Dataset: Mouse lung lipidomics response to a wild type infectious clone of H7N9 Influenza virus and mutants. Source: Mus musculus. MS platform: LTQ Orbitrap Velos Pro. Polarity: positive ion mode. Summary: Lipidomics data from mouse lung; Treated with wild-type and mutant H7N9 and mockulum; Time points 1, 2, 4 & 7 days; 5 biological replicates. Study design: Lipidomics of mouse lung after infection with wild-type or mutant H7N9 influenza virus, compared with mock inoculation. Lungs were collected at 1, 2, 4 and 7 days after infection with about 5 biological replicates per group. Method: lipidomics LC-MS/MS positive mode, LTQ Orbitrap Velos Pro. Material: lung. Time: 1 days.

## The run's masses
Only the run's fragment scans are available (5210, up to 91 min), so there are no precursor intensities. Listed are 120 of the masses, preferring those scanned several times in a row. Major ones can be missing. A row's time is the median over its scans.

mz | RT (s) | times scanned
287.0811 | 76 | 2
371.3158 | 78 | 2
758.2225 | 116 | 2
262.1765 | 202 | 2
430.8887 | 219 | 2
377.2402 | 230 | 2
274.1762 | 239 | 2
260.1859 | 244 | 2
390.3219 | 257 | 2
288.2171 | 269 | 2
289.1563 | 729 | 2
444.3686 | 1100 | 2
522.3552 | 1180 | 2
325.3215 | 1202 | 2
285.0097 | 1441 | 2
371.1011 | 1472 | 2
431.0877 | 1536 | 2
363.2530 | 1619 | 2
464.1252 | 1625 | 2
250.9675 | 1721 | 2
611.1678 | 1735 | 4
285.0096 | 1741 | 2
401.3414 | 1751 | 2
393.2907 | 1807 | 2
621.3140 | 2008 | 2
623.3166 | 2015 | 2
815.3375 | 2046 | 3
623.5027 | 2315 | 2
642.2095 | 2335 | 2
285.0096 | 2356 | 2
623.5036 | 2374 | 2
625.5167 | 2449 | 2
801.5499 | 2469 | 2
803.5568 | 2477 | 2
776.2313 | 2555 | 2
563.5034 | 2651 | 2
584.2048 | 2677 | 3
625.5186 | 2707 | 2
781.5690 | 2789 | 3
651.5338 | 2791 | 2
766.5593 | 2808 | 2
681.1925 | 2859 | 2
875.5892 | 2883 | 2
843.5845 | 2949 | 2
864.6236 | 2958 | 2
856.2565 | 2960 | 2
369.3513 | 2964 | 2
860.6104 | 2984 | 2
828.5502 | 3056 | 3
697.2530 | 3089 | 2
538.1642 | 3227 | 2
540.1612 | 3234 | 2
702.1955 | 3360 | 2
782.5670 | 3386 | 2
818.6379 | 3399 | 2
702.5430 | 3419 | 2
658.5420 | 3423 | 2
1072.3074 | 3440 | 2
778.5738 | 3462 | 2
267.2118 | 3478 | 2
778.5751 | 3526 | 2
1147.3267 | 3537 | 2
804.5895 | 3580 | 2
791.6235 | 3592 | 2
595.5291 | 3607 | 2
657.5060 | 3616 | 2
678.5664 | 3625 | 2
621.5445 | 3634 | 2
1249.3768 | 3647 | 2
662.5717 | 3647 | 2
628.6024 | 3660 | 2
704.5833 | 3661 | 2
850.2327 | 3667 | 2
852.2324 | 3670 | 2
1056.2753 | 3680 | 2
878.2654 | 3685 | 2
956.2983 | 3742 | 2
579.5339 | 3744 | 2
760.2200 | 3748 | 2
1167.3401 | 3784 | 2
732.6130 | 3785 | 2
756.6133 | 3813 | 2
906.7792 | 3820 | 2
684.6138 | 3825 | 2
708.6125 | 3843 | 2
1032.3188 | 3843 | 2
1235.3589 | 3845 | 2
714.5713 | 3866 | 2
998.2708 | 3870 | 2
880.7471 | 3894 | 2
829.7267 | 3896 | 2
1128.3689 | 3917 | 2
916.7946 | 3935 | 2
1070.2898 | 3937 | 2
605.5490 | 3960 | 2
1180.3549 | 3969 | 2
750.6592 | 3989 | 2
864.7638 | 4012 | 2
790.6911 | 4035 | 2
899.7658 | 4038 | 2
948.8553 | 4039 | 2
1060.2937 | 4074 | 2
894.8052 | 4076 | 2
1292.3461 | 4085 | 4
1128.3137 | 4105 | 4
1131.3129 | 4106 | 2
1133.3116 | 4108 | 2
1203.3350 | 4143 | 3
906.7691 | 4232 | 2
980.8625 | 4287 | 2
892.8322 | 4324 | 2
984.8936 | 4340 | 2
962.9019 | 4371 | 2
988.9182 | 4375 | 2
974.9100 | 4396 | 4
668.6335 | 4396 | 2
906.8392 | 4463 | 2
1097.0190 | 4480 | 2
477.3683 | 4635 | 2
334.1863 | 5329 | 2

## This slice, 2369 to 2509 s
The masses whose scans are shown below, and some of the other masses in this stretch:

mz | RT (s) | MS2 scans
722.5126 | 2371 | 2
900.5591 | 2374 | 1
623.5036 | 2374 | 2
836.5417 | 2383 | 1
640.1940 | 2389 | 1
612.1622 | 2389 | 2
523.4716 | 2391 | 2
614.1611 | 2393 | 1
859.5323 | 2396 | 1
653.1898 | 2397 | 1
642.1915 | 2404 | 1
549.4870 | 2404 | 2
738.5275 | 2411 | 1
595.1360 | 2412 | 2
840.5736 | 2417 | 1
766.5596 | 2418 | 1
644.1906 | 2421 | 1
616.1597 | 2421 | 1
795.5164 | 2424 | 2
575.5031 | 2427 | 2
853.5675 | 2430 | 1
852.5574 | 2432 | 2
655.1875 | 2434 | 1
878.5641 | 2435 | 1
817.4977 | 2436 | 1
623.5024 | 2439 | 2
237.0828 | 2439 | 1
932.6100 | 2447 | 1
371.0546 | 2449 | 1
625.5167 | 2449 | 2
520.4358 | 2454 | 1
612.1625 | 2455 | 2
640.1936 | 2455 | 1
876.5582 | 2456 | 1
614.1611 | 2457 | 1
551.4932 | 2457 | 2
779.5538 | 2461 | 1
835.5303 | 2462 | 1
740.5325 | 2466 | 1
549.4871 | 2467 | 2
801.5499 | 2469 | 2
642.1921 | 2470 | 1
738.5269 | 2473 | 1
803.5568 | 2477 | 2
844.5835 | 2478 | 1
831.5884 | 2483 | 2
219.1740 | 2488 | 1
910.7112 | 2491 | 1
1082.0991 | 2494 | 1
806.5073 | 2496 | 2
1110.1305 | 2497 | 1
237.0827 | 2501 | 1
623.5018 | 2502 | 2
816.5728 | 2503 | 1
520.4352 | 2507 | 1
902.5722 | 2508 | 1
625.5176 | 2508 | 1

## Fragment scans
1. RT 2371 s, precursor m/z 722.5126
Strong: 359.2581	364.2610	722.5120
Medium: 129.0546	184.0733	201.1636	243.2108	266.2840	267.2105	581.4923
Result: Ion formula C41H73NO7P+; adduct and structure open. Estimated probability 0.99. Likely class: Glycerophospholipids.
Peak assignments:
- 129.0546 C6H9O3+
- 184.0733 C5H15NO4P+
- 201.1636 C15H21+
- 243.2108 C18H27+
- 266.2840 C18H36N+
- 267.2105 C20H27+
- 359.2581 C23H35O3+
- 364.2610 C18H39NO4P+
- 581.4923 C39H65O3+
- 722.5120 C41H73NO7P+ precursor

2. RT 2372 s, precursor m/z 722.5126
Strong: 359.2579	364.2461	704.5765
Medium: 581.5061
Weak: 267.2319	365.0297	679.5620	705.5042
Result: Ion formula C41H73NO7P+; adduct and structure open. A better scan would help confirm this.

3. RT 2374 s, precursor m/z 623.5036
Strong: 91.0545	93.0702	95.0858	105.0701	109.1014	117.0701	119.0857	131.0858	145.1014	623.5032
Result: C41H67O4+; most likely C41H68O5 as [M+H-H2O]+. No structure assigned. Estimated probability 0.96. Likely class: Glycerolipids.
Peak assignments:
- 91.0545 C7H7+
- 93.0702 C7H9+
- 95.0858 C7H11+
- 105.0701 C8H9+
- 109.1014 C8H13+
- 117.0701 C9H9+
- 119.0857 C9H11+
- 131.0858 C10H11+
- 145.1014 C11H13+
- 623.5032 C41H67O4+ precursor

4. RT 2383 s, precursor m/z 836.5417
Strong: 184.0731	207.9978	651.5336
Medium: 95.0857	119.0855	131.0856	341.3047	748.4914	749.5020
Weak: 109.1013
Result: Lipid: PS 40:6 (C46H78NO10P, [M+H]+). Sum composition; the individual chains are not resolved.
Peak assignments:
- 95.0857 C7H11+
- 109.1013 C8H13+
- 119.0855 C9H11+
- 131.0856 C10H11+
- 341.3047 C21H41O3+
- 748.4914 C42H71NO8P+ loss of C4H8O2

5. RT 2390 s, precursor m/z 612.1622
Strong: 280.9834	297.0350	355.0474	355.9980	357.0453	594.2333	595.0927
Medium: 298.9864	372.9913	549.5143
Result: Likely siloxane background ion. A better scan would help confirm this. Estimated probability 0.93.

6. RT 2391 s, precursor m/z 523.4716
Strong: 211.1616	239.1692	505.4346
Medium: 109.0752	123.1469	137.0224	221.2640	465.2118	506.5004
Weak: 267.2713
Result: Ion formula C33H63O4+; adduct and structure open. A better scan would help confirm this.

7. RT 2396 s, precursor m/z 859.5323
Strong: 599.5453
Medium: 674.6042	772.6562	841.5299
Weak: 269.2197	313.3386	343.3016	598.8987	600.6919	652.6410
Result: Ion formula probably C45H80O13P+. A better scan would help confirm this.

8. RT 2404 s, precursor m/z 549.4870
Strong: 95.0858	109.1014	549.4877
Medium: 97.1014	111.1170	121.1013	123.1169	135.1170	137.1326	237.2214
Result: C35H65O4+; most likely C35H66O5 as [M+H-H2O]+. No structure assigned. Estimated probability 0.92. Likely class: Glycerolipids.
Peak assignments:
- 95.0858 C7H11+
- 97.1014 C7H13+
- 109.1014 C8H13+
- 111.1170 C8H15+
- 121.1013 C9H13+
- 123.1169 C9H15+
- 135.1170 C10H15+
- 137.1326 C10H17+
- 237.2214 C16H29O+
- 549.4877 C35H65O4+ precursor

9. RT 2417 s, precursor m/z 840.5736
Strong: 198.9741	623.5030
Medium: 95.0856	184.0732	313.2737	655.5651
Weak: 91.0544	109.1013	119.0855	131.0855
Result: Ion formula probably C46H83NO10P+. Estimated probability 0.66.
Peak assignments:
- 91.0544 C7H7+
- 95.0856 C7H11+
- 109.1013 C8H13+
- 119.0855 C9H11+
- 131.0855 C10H11+
- 184.0732 C5H15NO4P+
- 313.2737 C19H37O3+
- 655.5651 C43H75O4+

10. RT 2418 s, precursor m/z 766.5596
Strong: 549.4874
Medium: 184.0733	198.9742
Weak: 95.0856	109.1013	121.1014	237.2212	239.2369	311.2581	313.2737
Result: Ion formula probably C40H81NO10P+. Estimated probability 0.54.
Peak assignments:
- 95.0856 C7H11+
- 109.1013 C8H13+
- 184.0733 C5H15NO4P+
- 237.2212 C16H29O+
- 239.2369 C16H31O+
- 311.2581 C19H35O3+
- 313.2737 C19H37O3+
- 549.4874 C35H65O4+

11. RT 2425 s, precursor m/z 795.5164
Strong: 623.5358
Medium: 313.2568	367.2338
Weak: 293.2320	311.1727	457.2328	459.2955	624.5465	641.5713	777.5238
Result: Ion formula C44H76O10P+; adduct and structure open. A better scan would help confirm this.

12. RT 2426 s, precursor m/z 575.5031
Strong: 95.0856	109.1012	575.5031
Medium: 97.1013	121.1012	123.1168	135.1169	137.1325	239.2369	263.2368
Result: Ion formula C37H67O4+; adduct and structure open. Estimated probability 0.99. Likely class: Glycerolipids.
Peak assignments:
- 95.0856 C7H11+
- 97.1013 C7H13+
- 109.1012 C8H13+
- 121.1012 C9H13+
- 123.1168 C9H15+
- 135.1169 C10H15+
- 137.1325 C10H17+
- 239.2369 C16H31O+
- 263.2368 C18H31O+
- 575.5031 C37H67O4+ precursor

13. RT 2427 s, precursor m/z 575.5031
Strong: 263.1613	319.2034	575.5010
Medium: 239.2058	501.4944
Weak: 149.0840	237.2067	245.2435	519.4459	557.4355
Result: Ion formula C37H67O4+; adduct and structure open. A better scan would help confirm this. Much of the strong signal is not assigned to this ion.

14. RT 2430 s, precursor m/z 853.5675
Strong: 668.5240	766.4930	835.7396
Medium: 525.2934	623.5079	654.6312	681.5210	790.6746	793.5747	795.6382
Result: Ion formula probably C46H82N2O10P+. Another ion of the same compound would help confirm this. Estimated probability 0.81.
Peak assignments:
- 525.2934 C23H46N2O9P+

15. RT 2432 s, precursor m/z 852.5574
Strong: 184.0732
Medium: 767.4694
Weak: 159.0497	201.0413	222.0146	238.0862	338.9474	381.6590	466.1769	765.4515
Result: Level 3: PC 42:11 | C50H78NO8P | [M+H]+.
Peak assignments:
- 184.0732 C5H15NO4P+
- 238.0862 C15H12NO2+
- 466.1769 C26H29NO5P+
- 765.4515 C45H66O8P+ loss of C5H13N

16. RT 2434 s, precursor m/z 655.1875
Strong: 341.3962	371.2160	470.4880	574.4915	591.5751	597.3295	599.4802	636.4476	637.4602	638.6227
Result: Ion formula probably C29H35O17+. Much of the strong signal is not assigned to this ion.

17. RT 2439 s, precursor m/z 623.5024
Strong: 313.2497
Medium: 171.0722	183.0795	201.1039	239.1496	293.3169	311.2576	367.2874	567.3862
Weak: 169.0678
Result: Ion formula C41H67O4+; adduct and structure open. A better scan would help confirm this.

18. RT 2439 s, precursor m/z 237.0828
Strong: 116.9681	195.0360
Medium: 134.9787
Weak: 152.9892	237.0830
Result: Likely inorganic or metal-containing ion. Estimated probability 0.93.

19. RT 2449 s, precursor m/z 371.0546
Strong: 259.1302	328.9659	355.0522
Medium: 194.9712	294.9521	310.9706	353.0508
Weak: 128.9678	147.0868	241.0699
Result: Likely metal adduct ion. A better scan would help confirm this. Estimated probability 0.75.

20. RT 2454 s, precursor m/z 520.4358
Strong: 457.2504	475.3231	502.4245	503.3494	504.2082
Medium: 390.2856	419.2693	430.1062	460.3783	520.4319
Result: Ion formula probably C32H58NO4+. Much of the strong signal is not assigned to this ion.

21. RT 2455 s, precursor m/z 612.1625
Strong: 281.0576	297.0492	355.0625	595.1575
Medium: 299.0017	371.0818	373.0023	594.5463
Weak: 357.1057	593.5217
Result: Likely siloxane background ion. A better scan would help confirm this. Estimated probability 0.93.

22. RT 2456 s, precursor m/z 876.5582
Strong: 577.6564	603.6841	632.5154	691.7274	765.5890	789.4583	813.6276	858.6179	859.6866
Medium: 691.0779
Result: Ion formula probably C45H83NO13P+. Another ion of the same compound would help confirm this. Much of the strong signal is not assigned to this ion.

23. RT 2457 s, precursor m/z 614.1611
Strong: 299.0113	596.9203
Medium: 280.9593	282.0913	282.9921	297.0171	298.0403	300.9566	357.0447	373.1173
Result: Likely siloxane background ion. A better scan would help confirm this. Estimated probability 0.93.

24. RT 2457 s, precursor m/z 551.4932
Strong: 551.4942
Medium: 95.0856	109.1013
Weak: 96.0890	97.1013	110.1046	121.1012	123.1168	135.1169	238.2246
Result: By mass alone: 135.1169 C10H15+, 123.1168 C9H15+, 121.1012 C9H13+, 109.1013 C8H13+, 97.1013 C7H13+, 95.0856 C7H11+. Tentative formulas, best first: C37H63N2O+ 0.09.

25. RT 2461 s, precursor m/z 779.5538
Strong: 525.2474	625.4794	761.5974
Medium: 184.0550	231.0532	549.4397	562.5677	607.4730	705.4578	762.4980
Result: Ion formula probably C40H80N2O10P+. Much of the strong signal is not assigned to this ion.

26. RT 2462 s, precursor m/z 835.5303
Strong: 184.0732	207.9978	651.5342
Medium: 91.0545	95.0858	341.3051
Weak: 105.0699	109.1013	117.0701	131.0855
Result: By mass alone: 131.0855 C10H11+, 117.0701 C9H9+, 109.1013 C8H13+, 105.0699 C8H9+, 95.0858 C7H11+, 91.0545 C7H7+.

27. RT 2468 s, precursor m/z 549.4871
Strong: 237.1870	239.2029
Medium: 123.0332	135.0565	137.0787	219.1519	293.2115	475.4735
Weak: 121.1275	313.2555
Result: Ion formula C35H65O4+; adduct and structure open. A better scan would help confirm this.

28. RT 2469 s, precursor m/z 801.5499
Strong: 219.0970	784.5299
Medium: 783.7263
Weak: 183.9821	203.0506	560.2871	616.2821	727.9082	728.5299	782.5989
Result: C48H73N4O6+; most likely C48H69N3O6 as [M+NH4]+. No structure assigned. Another ion of the same compound would help confirm this. Estimated probability 0.73.
Peak assignments:
- 219.0970 C8H15N2O5+
- 784.5299 C48H70N3O6+ loss of NH3

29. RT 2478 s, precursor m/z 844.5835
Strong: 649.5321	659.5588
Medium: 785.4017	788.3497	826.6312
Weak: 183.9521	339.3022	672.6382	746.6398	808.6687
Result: Ion formula probably C49H83NO8P+. Estimated probability 0.56.
Peak assignments:
- 659.5588 C42H75O5+

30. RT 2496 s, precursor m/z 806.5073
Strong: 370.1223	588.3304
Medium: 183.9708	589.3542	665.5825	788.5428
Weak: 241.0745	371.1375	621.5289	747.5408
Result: C48H69N3NaO6+; most likely C48H69N3O6 as [M+Na]+. No structure assigned. Estimated probability 0.75. Likely class: Benzene and substituted derivatives. A better scan would help confirm this.
Peak assignments:
- 241.0745 C15H10N2Na+
- 589.3542 C37H49O6+

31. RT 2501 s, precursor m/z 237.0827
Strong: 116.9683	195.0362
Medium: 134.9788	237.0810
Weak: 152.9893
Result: Likely inorganic or metal-containing ion. Estimated probability 0.93.

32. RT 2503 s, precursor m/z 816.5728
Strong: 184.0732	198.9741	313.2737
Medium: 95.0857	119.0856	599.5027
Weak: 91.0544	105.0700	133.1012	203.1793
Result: By mass alone: 133.1012 C10H13+, 119.0856 C9H11+, 105.0700 C8H9+, 95.0857 C7H11+, 91.0544 C7H7+.

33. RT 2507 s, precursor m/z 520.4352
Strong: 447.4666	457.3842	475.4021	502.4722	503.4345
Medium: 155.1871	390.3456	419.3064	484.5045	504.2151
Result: Ion formula probably C32H58NO4+.

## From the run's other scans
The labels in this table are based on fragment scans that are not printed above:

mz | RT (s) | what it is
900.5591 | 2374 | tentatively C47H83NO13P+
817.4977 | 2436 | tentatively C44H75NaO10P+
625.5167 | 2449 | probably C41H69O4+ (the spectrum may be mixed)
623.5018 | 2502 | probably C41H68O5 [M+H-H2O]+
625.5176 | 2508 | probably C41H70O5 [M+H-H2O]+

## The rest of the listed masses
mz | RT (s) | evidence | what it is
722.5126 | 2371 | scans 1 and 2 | C41H73NO7P+
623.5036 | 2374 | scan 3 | probably C41H68O5 [M+H-H2O]+
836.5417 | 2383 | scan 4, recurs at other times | PS 40:6, C46H78NO10P [M+H]+ (perhaps background, or a peak's tail)
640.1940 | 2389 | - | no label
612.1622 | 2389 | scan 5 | probably a siloxane background ion
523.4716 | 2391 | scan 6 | probably C33H63O4+
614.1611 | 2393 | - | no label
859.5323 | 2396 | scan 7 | tentatively C45H80O13P+
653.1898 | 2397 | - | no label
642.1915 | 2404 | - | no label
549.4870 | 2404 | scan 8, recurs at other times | probably C35H66O5 [M+H-H2O]+ (perhaps background, or a peak's tail)
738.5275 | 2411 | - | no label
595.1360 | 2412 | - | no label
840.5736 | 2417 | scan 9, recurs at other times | tentatively C46H83NO10P+ (perhaps background, or a peak's tail)
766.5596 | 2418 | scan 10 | tentatively C40H81NO10P+
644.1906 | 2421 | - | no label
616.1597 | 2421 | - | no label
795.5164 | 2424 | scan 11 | probably C44H76O10P+
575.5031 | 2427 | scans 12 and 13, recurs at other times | C37H67O4+ (perhaps background, or a peak's tail)
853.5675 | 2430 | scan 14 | tentatively C46H82N2O10P+
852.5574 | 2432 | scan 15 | PC 42:11, C50H78NO8P [M+H]+
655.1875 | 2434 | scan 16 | tentatively C29H35O17+ (the spectrum may be mixed)
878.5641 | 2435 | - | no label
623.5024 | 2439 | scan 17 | probably C41H67O4+
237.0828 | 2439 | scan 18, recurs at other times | probably an inorganic or metal-containing ion (perhaps background, or a peak's tail)
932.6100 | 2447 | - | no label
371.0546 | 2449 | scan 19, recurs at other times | probably a metal adduct ion (perhaps background, or a peak's tail)
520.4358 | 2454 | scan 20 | tentatively C32H58NO4+ (the spectrum may be mixed)
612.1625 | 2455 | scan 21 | probably a siloxane background ion
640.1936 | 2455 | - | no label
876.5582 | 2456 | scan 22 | tentatively C45H83NO13P+ (the spectrum may be mixed)
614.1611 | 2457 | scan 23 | probably a siloxane background ion
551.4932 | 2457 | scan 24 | no label
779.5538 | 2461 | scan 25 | tentatively C40H80N2O10P+ (the spectrum may be mixed)
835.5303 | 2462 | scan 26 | no label
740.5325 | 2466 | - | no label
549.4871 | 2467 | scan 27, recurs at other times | probably C35H65O4+ (perhaps background, or a peak's tail)
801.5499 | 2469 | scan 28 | probably C48H69N3O6 [M+NH4]+
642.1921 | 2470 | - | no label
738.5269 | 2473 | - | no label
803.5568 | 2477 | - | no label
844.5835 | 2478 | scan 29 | tentatively C49H83NO8P+
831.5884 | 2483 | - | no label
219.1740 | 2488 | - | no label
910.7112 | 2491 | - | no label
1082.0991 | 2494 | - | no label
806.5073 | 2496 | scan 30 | probably C48H69N3O6 [M+Na]+
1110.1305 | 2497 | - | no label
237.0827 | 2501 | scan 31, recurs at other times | probably an inorganic or metal-containing ion (perhaps background, or a peak's tail)
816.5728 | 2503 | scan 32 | no label
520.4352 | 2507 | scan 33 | tentatively C32H58NO4+
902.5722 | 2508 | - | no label